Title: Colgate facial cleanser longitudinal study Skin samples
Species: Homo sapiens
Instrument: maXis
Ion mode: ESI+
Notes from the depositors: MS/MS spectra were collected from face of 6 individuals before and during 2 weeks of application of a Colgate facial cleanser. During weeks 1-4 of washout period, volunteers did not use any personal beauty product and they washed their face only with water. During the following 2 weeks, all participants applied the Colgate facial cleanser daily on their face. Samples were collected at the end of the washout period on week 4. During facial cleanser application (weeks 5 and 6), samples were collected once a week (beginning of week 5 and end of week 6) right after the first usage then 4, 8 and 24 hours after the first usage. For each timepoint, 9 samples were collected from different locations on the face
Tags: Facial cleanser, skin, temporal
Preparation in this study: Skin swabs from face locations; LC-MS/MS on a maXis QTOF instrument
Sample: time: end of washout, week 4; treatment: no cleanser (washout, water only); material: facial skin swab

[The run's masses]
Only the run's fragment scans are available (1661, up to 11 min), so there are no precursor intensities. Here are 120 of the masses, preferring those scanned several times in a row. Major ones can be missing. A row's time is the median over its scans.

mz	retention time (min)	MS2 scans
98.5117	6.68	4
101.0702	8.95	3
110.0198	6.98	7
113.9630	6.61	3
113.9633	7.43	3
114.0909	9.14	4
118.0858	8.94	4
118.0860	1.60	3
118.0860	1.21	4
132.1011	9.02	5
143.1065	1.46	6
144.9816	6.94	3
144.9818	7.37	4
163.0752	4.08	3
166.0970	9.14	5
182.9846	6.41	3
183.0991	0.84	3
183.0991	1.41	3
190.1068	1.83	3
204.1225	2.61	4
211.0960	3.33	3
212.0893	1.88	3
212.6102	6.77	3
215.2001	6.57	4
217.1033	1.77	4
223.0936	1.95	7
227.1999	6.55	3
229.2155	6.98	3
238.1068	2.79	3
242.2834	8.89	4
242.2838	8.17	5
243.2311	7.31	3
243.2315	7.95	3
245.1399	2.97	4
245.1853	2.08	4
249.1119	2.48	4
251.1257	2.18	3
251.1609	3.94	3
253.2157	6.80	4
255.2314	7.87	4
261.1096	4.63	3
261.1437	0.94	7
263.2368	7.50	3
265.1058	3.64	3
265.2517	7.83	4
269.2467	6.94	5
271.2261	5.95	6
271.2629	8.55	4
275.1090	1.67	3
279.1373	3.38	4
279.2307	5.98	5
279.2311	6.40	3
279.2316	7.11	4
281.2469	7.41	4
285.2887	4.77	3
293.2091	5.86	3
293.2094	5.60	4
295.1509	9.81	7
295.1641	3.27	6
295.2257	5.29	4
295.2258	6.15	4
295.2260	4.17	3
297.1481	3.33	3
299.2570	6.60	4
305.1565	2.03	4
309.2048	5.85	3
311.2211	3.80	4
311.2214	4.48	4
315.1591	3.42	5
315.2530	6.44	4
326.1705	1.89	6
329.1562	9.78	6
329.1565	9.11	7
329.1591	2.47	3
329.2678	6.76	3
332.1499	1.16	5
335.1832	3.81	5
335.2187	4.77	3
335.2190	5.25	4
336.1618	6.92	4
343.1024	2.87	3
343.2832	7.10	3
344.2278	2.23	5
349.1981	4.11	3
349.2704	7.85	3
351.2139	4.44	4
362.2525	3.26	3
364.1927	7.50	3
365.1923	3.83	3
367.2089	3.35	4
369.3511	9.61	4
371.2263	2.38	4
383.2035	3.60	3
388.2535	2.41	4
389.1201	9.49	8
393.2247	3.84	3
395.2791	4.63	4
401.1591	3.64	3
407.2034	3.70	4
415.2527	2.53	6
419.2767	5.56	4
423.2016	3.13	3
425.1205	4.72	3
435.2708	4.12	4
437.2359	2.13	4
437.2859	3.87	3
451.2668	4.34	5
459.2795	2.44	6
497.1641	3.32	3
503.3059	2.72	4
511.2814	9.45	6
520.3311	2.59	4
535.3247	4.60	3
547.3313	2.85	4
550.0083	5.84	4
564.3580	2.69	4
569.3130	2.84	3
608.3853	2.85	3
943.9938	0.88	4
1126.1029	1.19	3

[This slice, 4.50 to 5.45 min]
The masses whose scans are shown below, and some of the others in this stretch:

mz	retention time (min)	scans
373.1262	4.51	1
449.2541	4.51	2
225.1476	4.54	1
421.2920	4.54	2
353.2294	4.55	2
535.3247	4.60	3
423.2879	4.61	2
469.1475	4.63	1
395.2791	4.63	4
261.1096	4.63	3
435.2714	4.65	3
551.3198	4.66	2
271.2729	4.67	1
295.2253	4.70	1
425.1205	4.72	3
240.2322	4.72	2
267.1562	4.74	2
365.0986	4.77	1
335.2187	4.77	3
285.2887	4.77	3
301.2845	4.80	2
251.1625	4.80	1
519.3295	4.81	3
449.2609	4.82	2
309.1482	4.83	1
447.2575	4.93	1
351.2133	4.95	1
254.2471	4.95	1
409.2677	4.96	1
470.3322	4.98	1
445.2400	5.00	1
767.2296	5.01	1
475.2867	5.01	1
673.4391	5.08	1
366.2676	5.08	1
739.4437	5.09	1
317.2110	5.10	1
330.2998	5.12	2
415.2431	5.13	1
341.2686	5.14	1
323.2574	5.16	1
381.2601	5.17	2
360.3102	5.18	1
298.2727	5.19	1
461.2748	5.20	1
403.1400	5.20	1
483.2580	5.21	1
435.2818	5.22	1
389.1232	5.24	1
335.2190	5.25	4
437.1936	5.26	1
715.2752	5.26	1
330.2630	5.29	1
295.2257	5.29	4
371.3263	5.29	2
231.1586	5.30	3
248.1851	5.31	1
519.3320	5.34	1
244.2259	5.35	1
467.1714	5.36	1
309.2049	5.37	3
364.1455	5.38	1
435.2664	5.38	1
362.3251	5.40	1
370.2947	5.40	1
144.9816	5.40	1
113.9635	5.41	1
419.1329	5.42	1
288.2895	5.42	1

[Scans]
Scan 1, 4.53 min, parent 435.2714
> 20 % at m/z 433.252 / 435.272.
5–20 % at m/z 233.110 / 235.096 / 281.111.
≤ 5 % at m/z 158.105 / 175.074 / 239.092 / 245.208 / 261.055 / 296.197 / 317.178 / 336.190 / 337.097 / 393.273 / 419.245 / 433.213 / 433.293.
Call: Best ion formula, uncertain: C25H39O6+. A better scan would help confirm this.

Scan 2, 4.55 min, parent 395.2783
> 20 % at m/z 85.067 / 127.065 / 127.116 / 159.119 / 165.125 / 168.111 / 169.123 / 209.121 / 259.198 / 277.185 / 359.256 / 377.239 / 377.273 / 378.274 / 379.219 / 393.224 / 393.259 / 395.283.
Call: Mass differences fit 2 H2O to 359.256. No confident formula. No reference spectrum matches.

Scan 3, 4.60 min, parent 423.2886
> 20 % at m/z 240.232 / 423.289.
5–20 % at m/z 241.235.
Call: Likely CCCCCCCCCCCC(=O)NCCC[N+](C)(C)CC(O)CS(=O)(=O)[O-] or a close isomer (C20H42N2O5S, [M+H]+). Estimated probability 0.81.
Annotated peaks:
  m/z 240.232 C15H30NO+
  m/z 423.289 C20H43N2O5S+ (precursor)

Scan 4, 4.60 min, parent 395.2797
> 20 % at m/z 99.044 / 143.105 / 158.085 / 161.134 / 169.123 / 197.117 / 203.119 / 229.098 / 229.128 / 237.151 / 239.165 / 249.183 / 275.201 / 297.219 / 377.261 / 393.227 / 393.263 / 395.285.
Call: Best ion formula, uncertain: C23H39O5+. A better scan would help confirm this. Some main peaks are unassigned, so the spectrum may be mixed.

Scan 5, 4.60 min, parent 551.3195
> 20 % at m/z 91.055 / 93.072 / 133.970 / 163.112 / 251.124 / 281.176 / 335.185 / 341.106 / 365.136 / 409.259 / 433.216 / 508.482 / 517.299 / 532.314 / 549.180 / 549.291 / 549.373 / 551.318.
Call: Fragments with one fitting formula: 163.112 C11H15O+, 91.055 C7H7+. No confident formula. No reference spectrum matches.

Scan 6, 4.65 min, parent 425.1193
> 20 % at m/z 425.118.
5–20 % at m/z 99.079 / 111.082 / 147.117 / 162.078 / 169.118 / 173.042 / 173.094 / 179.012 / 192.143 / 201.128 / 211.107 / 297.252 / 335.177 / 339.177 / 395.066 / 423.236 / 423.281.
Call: Best ion formula, uncertain: C21H22NaO8+. A better scan would help confirm this.

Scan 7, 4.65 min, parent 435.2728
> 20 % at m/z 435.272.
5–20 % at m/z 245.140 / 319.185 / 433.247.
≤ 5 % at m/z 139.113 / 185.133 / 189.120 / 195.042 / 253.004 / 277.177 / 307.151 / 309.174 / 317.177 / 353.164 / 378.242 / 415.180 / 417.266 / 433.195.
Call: Best ion formula, uncertain: C25H39O6+. A better scan would help confirm this.

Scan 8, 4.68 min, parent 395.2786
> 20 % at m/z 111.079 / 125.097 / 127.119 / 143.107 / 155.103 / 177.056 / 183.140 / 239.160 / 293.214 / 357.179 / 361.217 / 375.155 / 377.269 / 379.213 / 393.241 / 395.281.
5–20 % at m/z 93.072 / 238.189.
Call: Best ion formula, uncertain: C23H39O5+. Some main peaks are unassigned, so the spectrum may be mixed.

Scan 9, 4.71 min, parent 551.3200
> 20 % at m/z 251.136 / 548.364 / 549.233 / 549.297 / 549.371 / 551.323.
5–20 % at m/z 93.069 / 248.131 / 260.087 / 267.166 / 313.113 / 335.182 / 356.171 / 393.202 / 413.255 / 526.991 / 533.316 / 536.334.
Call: No confident formula. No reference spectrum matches.

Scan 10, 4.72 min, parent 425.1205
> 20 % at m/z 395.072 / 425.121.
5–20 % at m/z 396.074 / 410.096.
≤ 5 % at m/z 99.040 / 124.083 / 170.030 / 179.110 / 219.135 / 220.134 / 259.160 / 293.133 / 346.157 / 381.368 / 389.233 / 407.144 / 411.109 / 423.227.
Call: C21H22NaO8+; most likely C21H22O8 as [M+Na]+. No structure assigned. Estimated probability 0.83. Likely class: Flavonoids.
Annotated peaks:
  m/z 395.072 C19H16NaO8+ (C2H6 lost)
  m/z 425.121 C21H22NaO8+ (precursor)

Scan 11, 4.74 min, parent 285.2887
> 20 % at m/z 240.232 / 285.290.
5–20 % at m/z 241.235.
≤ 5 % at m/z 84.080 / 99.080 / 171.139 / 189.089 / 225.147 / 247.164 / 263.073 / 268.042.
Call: Best ion formula, uncertain: C17H37N2O+. Estimated probability 0.61.
Annotated peaks:
  m/z 84.080 C5H10N+
  m/z 99.080 C6H11O+
  m/z 240.232 C15H30NO+ (C2H7N lost)
  m/z 285.290 C17H37N2O+ (precursor)
Possible structures for C17H36N2O [M+H]+ (probability):
  16% N-[3-(Dimethylamino)propyl]dodecanamide, CCCCCCCCCCCC(=O)NCCCN(C)C
  6% N-[2-(dimethylamino)ethyl]tridecanamide, CCCCCCCCCCCCC(=O)NCCN(C)C
  78% other

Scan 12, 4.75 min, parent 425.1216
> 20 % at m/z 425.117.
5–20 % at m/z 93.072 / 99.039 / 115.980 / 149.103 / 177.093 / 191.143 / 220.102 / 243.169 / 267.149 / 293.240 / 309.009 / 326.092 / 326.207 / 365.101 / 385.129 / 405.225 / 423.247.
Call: Best ion formula, uncertain: C21H22NaO8+. A better scan would help confirm this. Some main peaks are unassigned, so the spectrum may be mixed.

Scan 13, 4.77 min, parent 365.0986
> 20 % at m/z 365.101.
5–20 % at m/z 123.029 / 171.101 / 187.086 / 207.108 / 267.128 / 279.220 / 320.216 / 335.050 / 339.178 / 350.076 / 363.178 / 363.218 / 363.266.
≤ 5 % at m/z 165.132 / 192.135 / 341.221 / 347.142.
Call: Best ion formula, uncertain: C19H18NaO6+.

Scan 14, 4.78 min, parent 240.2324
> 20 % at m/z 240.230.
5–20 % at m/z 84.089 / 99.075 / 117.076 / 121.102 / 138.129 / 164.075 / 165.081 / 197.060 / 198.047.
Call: Best ion formula, uncertain: C15H30NO+. A better scan would help confirm this.

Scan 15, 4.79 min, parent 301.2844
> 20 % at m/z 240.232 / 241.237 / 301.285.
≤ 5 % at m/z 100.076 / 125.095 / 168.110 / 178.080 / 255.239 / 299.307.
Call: C17H37N2O2+; most likely C17H36N2O2 as [M+H]+. No structure assigned. A better scan would help confirm this. Estimated probability 0.90.
Annotated peaks:
  m/z 100.076 C5H10NO+
  m/z 125.095 C8H13O+
  m/z 240.232 C15H30NO+ (C2H7NO lost)
  m/z 301.285 C17H37N2O2+ (precursor)
Possible structures for C17H36N2O2 [M+H]+ (probability):
  45% lauramidopropyl dimethylamine oxide, CCCCCCCCCCCC(=O)NCCC[N+](C)(C)[O-]
  55% other

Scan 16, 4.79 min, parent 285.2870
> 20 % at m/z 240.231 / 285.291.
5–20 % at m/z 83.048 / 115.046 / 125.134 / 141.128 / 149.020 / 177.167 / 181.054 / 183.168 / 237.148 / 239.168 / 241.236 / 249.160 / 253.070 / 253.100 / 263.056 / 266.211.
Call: Ion formula C17H37N2O+; adduct and structure open. A better scan would help confirm this.

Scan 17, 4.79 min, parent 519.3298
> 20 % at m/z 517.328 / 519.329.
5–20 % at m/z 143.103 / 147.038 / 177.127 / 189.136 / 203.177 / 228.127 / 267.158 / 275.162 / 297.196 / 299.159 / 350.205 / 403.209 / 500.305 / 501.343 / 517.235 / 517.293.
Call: Best ion formula, uncertain: C28H48NaO7+. A better scan would help confirm this.

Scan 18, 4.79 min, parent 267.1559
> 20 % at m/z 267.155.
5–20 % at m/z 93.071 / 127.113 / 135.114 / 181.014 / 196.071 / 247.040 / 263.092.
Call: Best ion formula, uncertain: C13H24NaO4+. A better scan would help confirm this.

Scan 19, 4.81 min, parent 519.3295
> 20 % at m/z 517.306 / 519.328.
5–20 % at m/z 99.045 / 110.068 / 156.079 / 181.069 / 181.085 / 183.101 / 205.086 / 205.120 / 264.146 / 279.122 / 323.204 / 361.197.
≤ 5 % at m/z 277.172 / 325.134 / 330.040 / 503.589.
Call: Best ion formula, uncertain: C28H48NaO7+. A better scan would help confirm this.

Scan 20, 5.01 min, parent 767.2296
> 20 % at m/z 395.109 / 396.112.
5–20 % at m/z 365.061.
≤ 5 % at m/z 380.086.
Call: Ion formula C40H40NaO14+; adduct and structure open. Estimated probability 1.00.

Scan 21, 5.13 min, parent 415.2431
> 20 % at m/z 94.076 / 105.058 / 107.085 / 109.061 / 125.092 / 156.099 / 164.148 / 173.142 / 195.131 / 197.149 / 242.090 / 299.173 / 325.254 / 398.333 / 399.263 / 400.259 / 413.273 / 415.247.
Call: Best ion formula, uncertain: C23H36NaO5+. This ion alone may not settle the call. Some main peaks are unassigned, so the spectrum may be mixed.

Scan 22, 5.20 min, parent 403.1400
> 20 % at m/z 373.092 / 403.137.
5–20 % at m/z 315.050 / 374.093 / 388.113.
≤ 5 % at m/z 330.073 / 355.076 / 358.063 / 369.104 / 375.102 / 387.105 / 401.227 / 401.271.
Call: C21H23O8+; most likely C21H22O8 as [M+H]+. No structure assigned. Estimated probability 0.94. Likely class: Flavonoids.
Annotated peaks:
  m/z 315.050 C16H11O7+ (C5H12O lost)
  m/z 373.092 C19H17O8+ (C2H6 lost)
  m/z 387.105 C20H19O8+ (CH4 lost)
  m/z 403.137 C21H23O8+ (precursor)

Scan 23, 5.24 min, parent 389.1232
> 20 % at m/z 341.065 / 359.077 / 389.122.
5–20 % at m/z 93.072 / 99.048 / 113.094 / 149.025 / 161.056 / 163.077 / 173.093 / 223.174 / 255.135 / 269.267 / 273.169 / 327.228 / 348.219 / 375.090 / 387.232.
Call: Ion formula C20H21O8+; adduct and structure open. A better scan would help confirm this. Some main peaks are unassigned, so the spectrum may be mixed.

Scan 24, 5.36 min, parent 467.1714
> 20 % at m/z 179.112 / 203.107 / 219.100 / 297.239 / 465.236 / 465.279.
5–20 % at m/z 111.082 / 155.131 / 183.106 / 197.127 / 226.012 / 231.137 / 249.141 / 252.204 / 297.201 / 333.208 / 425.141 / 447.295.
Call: No confident formula. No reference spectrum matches.

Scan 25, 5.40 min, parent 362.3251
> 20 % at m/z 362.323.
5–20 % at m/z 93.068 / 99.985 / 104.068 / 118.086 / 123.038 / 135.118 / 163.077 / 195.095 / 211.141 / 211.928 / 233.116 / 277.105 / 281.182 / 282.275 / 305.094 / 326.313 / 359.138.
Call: Best ion formula, uncertain: C20H44NO4+. A better scan would help confirm this.

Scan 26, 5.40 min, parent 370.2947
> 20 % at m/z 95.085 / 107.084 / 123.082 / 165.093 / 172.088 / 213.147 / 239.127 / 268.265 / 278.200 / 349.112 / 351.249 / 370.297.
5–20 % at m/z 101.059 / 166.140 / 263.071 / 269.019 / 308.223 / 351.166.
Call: Best ion formula, uncertain: C21H40NO4+.

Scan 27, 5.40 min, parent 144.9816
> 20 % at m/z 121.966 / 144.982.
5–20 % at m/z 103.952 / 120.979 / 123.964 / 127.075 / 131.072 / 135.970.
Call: Reads as inorganic or metal-containing ion. Estimated probability 0.80.

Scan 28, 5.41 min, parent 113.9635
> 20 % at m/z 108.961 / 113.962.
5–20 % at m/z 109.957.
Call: Reads as inorganic or metal-containing ion. Estimated probability 0.80.

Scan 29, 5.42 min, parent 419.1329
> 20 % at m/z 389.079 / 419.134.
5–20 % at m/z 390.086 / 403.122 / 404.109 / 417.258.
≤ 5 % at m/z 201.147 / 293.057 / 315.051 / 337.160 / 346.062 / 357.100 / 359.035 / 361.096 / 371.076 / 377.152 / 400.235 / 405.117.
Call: C21H23O9+; most likely C21H22O9 as [M+H]+. No structure assigned.

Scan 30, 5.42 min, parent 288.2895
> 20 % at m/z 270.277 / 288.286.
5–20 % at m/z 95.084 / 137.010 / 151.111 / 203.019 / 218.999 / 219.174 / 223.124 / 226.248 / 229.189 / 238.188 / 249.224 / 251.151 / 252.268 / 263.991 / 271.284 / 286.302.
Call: Tentative formulas, best first: C17H38NO2+, score 0.64. Top candidate: [M+H]+ of C17H37NO2. Assuming C17H38NO2+: fragment formulas: 270.277 C17H36NO+, 252.268 C17H34N+, 95.084 C7H11+. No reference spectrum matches.

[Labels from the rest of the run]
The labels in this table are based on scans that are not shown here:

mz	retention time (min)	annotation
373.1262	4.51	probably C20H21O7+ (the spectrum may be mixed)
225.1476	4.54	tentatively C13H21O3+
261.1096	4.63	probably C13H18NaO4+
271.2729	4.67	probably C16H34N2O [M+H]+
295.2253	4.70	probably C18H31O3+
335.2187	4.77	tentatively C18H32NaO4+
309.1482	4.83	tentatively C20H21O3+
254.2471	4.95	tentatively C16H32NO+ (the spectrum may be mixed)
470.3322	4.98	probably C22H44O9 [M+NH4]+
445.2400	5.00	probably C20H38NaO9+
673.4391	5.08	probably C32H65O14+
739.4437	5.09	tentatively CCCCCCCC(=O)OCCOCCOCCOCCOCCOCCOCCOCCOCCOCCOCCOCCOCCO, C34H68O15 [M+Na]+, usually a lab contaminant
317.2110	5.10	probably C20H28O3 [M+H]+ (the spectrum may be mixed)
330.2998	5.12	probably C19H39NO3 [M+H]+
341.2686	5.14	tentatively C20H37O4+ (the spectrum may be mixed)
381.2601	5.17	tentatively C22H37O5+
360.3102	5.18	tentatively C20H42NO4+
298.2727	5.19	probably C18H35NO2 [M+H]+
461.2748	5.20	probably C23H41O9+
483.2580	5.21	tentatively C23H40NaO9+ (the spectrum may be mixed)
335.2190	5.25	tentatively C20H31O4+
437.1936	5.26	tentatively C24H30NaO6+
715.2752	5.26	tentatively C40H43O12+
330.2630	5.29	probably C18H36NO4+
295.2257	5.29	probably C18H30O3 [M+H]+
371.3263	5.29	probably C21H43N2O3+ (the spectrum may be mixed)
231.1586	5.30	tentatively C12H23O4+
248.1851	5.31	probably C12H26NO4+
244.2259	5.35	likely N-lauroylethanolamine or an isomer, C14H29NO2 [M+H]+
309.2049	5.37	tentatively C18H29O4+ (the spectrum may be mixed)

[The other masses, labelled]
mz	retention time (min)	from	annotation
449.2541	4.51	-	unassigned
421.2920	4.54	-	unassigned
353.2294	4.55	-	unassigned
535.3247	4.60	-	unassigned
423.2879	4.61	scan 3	likely CCCCCCCCCCCC(=O)NCCC[N+](C)(C)CC(O)CS(=O)(=O)[O-] or an isomer, C20H42N2O5S [M+H]+, usually a lab contaminant
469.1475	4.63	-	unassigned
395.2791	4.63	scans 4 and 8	tentatively C23H39O5+ (the spectrum may be mixed)
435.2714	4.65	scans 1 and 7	tentatively C25H39O6+
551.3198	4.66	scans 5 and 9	unassigned
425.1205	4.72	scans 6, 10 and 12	probably C21H22O8 [M+Na]+
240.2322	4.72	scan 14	tentatively C15H30NO+
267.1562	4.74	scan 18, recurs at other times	tentatively C13H24NaO4+ (perhaps background, or a peak's tail)
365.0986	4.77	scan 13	tentatively C19H18NaO6+
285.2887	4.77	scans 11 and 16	tentatively C17H37N2O+
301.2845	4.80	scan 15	probably C17H36N2O2 [M+H]+
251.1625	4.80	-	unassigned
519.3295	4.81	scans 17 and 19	tentatively C28H48NaO7+
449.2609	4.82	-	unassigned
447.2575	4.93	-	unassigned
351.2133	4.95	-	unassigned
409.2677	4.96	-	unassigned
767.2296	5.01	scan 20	C40H40NaO14+
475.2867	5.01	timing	probably [M+Na]+ of the molecule that gives 470.3322 (C22H44O9)
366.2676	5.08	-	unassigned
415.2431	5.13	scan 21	tentatively C23H36NaO5+ (the spectrum may be mixed)
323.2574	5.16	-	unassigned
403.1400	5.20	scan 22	probably C21H22O8 [M+H]+
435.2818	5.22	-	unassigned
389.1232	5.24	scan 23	probably C20H21O8+ (the spectrum may be mixed)
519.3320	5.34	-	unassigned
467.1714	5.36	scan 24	unassigned
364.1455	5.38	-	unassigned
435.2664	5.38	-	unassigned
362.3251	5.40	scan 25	tentatively C20H44NO4+
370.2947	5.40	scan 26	tentatively C21H40NO4+
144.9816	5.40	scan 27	probably an inorganic or metal-containing ion
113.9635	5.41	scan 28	probably an inorganic or metal-containing ion
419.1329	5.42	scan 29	probably C21H22O9 [M+H]+
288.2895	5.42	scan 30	unassigned

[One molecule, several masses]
- At 4.98 min, 2 masses probably come from one molecule, C22H44O9: 470.3322 [M+NH4]+ and 475.2867 [M+Na]+.